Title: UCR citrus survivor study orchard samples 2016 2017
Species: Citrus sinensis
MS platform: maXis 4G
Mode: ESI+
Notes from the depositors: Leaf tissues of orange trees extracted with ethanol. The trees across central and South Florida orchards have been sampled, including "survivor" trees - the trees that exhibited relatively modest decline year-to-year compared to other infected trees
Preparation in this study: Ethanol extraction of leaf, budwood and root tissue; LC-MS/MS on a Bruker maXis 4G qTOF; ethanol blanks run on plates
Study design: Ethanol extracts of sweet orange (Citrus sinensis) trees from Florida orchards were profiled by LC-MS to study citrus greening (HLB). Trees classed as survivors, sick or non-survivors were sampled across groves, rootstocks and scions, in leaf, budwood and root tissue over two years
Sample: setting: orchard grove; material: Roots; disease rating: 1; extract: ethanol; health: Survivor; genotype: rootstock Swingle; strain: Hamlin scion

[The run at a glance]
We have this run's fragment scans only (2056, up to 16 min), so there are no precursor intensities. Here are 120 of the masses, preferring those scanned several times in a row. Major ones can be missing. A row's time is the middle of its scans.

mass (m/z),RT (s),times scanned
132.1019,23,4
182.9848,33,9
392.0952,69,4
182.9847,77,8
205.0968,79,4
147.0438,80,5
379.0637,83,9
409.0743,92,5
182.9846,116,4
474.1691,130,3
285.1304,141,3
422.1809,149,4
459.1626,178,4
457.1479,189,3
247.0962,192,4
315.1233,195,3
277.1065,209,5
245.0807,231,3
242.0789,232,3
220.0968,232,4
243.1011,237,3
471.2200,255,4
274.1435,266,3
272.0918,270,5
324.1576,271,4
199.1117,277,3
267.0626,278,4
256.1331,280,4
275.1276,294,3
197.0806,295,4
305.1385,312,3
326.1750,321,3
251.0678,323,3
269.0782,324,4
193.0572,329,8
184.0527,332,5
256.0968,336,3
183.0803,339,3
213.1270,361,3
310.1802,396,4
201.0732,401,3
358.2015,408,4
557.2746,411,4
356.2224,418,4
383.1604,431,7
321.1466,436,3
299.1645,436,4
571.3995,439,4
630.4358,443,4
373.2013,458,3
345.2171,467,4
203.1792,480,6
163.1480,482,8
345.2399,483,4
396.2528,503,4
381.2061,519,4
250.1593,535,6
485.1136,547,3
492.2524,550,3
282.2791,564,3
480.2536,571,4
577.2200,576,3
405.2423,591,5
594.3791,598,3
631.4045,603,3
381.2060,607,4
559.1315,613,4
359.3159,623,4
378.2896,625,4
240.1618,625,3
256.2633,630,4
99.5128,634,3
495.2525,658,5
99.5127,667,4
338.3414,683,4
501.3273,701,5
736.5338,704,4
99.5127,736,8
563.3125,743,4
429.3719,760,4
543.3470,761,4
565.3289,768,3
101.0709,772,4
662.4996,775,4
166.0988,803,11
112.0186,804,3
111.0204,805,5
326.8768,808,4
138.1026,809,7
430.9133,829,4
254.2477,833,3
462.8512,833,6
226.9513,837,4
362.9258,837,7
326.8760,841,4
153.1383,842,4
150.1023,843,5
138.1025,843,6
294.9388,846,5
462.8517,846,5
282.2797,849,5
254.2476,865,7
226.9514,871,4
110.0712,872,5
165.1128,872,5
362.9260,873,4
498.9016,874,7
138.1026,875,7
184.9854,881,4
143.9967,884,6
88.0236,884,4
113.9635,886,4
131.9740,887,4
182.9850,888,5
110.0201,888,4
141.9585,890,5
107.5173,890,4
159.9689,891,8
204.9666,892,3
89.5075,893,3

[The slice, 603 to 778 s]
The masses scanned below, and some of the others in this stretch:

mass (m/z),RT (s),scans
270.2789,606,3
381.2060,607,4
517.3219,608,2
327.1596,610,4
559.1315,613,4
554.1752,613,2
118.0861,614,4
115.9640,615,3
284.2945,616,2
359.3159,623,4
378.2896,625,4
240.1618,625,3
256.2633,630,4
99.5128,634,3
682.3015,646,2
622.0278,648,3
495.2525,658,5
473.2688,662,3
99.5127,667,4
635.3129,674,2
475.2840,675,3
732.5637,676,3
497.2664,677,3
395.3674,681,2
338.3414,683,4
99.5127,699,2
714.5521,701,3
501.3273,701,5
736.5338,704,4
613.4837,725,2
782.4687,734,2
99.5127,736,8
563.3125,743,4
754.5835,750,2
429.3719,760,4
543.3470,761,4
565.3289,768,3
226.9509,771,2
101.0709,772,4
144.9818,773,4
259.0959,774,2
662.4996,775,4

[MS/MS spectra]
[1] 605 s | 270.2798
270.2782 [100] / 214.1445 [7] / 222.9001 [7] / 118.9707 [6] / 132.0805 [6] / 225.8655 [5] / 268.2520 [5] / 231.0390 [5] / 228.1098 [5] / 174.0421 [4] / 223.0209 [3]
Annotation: Ion formula probably C17H36NO+. A better scan would help confirm this.

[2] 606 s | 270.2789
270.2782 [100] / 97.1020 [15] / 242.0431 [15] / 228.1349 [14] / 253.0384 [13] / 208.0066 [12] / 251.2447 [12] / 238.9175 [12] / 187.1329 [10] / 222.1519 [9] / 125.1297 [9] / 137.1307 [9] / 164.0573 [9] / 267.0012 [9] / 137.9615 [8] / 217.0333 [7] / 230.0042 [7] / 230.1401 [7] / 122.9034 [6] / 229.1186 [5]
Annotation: Ion formula probably C17H36NO+.

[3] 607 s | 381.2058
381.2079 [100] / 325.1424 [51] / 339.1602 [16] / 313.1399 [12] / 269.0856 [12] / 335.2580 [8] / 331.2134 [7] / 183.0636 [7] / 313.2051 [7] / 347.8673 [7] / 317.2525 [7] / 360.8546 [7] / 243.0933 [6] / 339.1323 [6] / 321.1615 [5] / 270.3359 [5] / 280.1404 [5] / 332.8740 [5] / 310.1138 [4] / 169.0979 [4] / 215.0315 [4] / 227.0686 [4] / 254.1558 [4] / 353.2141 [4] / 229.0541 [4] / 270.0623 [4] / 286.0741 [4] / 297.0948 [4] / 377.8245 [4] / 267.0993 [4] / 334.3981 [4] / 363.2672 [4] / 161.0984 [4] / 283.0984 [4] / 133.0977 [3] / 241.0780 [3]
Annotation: C24H29O4+; most likely C24H28O4 as [M+H]+. No structure assigned.
Annotated peaks: 381.2079 = C24H29O4+ precursor | 339.1602 = C21H23O4+ loss of C3H6 | 325.1424 = C20H21O4+ loss of C4H8 | 313.1399 = C19H21O4+ loss of C5H8 | 283.0984 = C17H15O4+ loss of C7H14 | 267.0993 = C17H15O3+ | 227.0686 = C14H11O3+ | 215.0315 = C12H7O4+ | 183.0636 = C9H11O4+
Ranked candidates for C24H28O4 [M+H]+: Clausarin, C=CC(C)(C)c1cc2c(O)c3c(c(C(C)(C)C=C)c2oc1=O)OC(C)(C)C=C3: 31% | CC(C)=CCc1cc2c(O)c3c(c(CC=C(C)C)c2oc1=O)OC(C)(C)C=C3: 5% | Gancaonin U, CC(C)=CCc1c(O)c(CC=C(C)C)c2c(c1O)-c1cc(O)c(O)cc1CC2: 4% | other: 60%

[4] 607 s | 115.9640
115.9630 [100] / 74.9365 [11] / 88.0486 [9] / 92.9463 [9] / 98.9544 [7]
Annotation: Likely inorganic or metal-containing ion. A better scan would help confirm this.

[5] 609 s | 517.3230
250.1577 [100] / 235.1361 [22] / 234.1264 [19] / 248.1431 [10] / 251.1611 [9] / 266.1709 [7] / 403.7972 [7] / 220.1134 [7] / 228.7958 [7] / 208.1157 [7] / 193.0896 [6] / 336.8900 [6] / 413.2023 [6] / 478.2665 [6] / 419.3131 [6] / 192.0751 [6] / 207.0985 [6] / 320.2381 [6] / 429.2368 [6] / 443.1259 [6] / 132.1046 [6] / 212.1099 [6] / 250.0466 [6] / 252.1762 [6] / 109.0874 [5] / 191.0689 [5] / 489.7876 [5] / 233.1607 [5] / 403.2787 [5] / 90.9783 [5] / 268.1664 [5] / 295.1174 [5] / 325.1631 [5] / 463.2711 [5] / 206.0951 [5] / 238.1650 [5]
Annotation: C36H41N2O+; most likely C36H40N2O as [M+H]+. No structure assigned. A better scan would help confirm this.
Annotated peaks: 463.2711 = C32H35N2O+ loss of C4H6 | 320.2381 = C23H30N+ | 252.1762 = C18H22N+ | 250.1577 = C18H20N+ | 248.1431 = C18H18N+ | 234.1264 = C17H16N+ | 220.1134 = C16H14N+ | 206.0951 = C15H12N+

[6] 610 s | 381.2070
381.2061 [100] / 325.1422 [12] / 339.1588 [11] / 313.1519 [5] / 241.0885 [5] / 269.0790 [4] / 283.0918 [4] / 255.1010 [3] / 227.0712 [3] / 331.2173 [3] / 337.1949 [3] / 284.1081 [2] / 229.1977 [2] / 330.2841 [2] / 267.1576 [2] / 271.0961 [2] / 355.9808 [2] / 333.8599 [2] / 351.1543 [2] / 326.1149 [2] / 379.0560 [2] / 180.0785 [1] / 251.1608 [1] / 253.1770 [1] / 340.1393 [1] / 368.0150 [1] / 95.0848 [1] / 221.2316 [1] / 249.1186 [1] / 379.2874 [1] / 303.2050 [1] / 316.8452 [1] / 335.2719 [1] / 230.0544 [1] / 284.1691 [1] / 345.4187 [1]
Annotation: Ion formula probably C24H29O4+.

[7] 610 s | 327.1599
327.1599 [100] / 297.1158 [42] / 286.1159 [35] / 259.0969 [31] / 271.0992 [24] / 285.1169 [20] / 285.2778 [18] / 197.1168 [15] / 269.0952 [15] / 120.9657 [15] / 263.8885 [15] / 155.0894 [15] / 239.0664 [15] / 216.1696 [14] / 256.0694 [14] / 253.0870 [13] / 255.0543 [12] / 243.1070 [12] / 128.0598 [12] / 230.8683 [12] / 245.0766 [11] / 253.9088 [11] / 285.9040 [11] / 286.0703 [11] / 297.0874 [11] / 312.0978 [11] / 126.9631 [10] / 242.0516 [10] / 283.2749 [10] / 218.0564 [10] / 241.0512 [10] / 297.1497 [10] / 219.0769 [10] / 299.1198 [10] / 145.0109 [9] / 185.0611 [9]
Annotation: Ion formula probably C20H23O4+. Much of the strong signal is not assigned to this ion.

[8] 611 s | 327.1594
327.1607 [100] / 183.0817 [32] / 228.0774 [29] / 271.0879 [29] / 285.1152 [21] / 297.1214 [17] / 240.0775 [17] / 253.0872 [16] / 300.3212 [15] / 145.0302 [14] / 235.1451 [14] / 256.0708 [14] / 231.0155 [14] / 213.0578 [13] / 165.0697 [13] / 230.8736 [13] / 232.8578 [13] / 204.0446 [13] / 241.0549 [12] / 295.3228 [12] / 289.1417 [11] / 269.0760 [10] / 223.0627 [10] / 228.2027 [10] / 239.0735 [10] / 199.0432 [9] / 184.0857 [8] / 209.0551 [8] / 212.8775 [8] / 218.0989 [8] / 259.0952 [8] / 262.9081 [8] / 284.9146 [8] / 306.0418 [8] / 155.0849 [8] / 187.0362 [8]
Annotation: Composition C20H23O4+; not identified further.

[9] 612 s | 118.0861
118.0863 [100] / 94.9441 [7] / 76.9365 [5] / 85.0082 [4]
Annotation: Ion formula probably C5H12NO2+.

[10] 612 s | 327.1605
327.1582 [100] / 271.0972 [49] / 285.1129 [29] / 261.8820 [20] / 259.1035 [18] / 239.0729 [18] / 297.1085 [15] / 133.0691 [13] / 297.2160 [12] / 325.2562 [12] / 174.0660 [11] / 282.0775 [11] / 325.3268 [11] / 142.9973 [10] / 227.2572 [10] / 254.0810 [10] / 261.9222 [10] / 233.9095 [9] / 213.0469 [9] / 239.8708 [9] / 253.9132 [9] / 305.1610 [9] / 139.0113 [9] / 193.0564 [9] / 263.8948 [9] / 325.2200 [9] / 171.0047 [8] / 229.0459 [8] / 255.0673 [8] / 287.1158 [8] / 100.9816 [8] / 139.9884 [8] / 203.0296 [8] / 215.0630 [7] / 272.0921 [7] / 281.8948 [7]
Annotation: Ion formula probably C20H23O4+.

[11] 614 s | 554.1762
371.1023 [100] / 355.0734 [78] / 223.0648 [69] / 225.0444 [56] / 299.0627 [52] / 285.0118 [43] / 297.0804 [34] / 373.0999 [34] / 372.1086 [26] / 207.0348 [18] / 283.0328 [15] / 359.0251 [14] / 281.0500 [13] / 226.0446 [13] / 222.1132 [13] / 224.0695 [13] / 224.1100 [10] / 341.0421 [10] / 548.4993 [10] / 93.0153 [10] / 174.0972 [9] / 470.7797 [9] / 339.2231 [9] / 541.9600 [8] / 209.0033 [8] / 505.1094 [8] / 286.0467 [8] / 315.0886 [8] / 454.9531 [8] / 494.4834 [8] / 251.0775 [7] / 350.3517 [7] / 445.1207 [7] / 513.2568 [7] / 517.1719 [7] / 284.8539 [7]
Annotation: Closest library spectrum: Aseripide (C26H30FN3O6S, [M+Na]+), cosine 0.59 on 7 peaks; too weak to name it. No confident formula.

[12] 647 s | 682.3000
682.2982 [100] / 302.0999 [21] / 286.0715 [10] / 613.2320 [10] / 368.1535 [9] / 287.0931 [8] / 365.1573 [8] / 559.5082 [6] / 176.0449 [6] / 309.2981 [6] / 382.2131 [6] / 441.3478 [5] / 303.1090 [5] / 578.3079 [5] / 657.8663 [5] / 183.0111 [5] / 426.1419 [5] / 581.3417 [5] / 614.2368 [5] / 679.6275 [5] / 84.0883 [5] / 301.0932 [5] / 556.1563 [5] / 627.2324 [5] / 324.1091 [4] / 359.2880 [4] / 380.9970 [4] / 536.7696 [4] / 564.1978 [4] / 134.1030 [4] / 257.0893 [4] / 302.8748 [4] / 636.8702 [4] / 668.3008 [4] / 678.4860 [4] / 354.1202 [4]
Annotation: C40H44NO9+; most likely C40H43NO9 as [M+H]+. No structure assigned. A better scan would help confirm this.
Annotated peaks: 682.2982 = C40H44NO9+ precursor | 564.1978 = C34H30NO7+ | 556.1563 = C31H26NO9+ | 365.1573 = C19H25O7+ | 354.1202 = C16H20NO8+ | 324.1091 = C15H18NO7+ | 302.0999 = C16H16NO5+ | 286.0715 = C15H12NO5+
Ranked candidates for C40H43NO9 [M+H]+: C=CC(C)(C)c1cc2c(O)c3c(c(C(C)(C)C=C)c2oc1=O)OC(C)(C)CC3c1c(OC)cc(O)c2c(=O)c3ccc(OC)c(OC)c3[nH]c12: 30% | other: 70%

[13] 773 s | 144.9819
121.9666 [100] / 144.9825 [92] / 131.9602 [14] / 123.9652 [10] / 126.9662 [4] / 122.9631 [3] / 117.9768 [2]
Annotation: Likely inorganic or metal-containing ion.

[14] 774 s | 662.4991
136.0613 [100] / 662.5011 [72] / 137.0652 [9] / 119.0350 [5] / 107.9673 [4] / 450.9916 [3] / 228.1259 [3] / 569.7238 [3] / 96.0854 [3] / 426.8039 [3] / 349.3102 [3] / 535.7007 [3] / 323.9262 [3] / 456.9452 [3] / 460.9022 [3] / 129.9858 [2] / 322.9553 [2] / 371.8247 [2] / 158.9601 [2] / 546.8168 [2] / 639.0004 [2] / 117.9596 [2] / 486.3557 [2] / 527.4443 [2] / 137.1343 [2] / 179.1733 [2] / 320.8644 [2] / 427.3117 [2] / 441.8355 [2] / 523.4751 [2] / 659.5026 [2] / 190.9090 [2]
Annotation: Ion formula probably C40H64N5O3+. A better scan would help confirm this.
Annotated peaks: 662.5011 = C40H64N5O3+ precursor | 136.0613 = C5H6N5+ | 119.0350 = C5H3N4+
Ranked candidates for C40H63N5O3 [M+H]+: adenosylhopane, CC(CCC1OC(n2cnc3c(N)ncnc32)C(O)C1O)C1CCC2(C)C1CCC1(C)C2CCC2C3(C)CCCC(C)(C)C3CCC21C: 24% | CC(CCC1OC(n2cnc3c(N)ncnc32)C(O)C1O)C1CC2CCC3(C)C(CCC4C5(C)CCCC(C)(C)C5CCC43C)C2(C)C1: 12% | other: 64%

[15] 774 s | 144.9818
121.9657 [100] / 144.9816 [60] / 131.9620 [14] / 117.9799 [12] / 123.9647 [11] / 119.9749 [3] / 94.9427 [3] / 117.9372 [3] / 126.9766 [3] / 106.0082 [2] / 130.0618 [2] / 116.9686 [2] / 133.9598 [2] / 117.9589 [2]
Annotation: Likely inorganic or metal-containing ion.

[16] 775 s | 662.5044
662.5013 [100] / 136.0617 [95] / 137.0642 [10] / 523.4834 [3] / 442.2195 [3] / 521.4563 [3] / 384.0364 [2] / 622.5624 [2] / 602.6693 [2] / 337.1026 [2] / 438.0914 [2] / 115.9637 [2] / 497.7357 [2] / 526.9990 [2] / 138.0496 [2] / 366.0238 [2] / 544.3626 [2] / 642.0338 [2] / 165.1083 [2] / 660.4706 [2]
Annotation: Ion formula probably C40H64N5O3+. A better scan would help confirm this.
Annotated peaks: 662.5013 = C40H64N5O3+ precursor | 136.0617 = C5H6N5+
Ranked candidates for C40H63N5O3 [M+H]+: adenosylhopane, CC(CCC1OC(n2cnc3c(N)ncnc32)C(O)C1O)C1CCC2(C)C1CCC1(C)C2CCC2C3(C)CCCC(C)(C)C3CCC21C: 24% | CC(CCC1OC(n2cnc3c(N)ncnc32)C(O)C1O)C1CC2CCC3(C)C(CCC4C5(C)CCCC(C)(C)C5CCC43C)C2(C)C1: 12% | other: 64%

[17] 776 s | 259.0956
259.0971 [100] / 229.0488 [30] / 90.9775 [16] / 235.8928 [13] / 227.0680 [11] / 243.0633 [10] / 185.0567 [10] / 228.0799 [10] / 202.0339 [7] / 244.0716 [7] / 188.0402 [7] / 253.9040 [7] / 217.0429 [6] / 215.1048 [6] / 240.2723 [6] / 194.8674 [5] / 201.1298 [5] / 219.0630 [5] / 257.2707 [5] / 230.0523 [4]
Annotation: Ion formula probably C15H15O4+.

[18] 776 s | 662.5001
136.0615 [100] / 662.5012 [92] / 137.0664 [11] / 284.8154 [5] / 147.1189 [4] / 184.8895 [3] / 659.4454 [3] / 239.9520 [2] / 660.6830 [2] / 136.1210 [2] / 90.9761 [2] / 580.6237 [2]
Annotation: Ion formula probably C40H64N5O3+. A better scan would help confirm this.
Annotated peaks: 662.5012 = C40H64N5O3+ precursor | 136.0615 = C5H6N5+
Ranked candidates for C40H63N5O3 [M+H]+: adenosylhopane, CC(CCC1OC(n2cnc3c(N)ncnc32)C(O)C1O)C1CCC2(C)C1CCC1(C)C2CCC2C3(C)CCCC(C)(C)C3CCC21C: 24% | CC(CCC1OC(n2cnc3c(N)ncnc32)C(O)C1O)C1CC2CCC3(C)C(CCC4C5(C)CCCC(C)(C)C5CCC43C)C2(C)C1: 9% | other: 67%

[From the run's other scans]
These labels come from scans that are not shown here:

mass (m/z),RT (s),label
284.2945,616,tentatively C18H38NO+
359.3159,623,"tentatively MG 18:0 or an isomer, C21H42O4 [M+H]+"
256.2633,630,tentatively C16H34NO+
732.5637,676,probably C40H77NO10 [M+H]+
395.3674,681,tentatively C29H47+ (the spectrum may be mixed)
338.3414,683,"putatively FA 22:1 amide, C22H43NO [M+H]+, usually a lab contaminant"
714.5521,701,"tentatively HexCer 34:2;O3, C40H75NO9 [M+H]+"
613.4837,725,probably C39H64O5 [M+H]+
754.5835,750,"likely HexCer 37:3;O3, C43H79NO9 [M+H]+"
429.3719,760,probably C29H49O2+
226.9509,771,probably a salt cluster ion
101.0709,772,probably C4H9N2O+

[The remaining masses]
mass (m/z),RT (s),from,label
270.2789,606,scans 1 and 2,tentatively C17H36NO+
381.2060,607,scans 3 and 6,probably C24H28O4 [M+H]+
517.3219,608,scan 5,probably C36H40N2O [M+H]+
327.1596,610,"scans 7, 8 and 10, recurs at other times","tentatively C20H23O4+ (the spectrum may be mixed) (perhaps background, or a peak's tail)"
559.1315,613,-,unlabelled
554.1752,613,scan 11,unlabelled
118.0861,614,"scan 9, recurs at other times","tentatively C5H12NO2+ (perhaps background, or a peak's tail)"
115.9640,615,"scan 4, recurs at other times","probably an inorganic or metal-containing ion (perhaps background, or a peak's tail)"
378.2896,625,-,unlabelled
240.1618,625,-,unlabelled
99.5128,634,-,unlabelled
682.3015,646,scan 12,probably C40H43NO9 [M+H]+
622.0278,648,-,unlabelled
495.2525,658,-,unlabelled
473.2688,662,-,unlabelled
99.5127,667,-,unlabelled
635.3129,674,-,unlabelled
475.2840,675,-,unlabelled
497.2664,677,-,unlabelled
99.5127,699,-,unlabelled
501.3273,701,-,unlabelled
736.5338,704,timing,probably [M+Na]+ of the molecule that gives 714.5521 (tentatively HexCer 34:2;O3)
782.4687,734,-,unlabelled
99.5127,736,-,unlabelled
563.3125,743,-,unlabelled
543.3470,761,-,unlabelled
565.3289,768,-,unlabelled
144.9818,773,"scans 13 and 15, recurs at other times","probably an inorganic or metal-containing ion (perhaps background, or a peak's tail)"
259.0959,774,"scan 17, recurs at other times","tentatively C15H15O4+ (perhaps background, or a peak's tail)"
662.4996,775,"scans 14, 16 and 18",tentatively C40H64N5O3+

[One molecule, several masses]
- At 701 s, 2 masses probably come from one molecule, tentatively HexCer 34:2;O3 (C40H75NO9): 714.5521 [M+H]+ and 736.5338 [M+Na]+.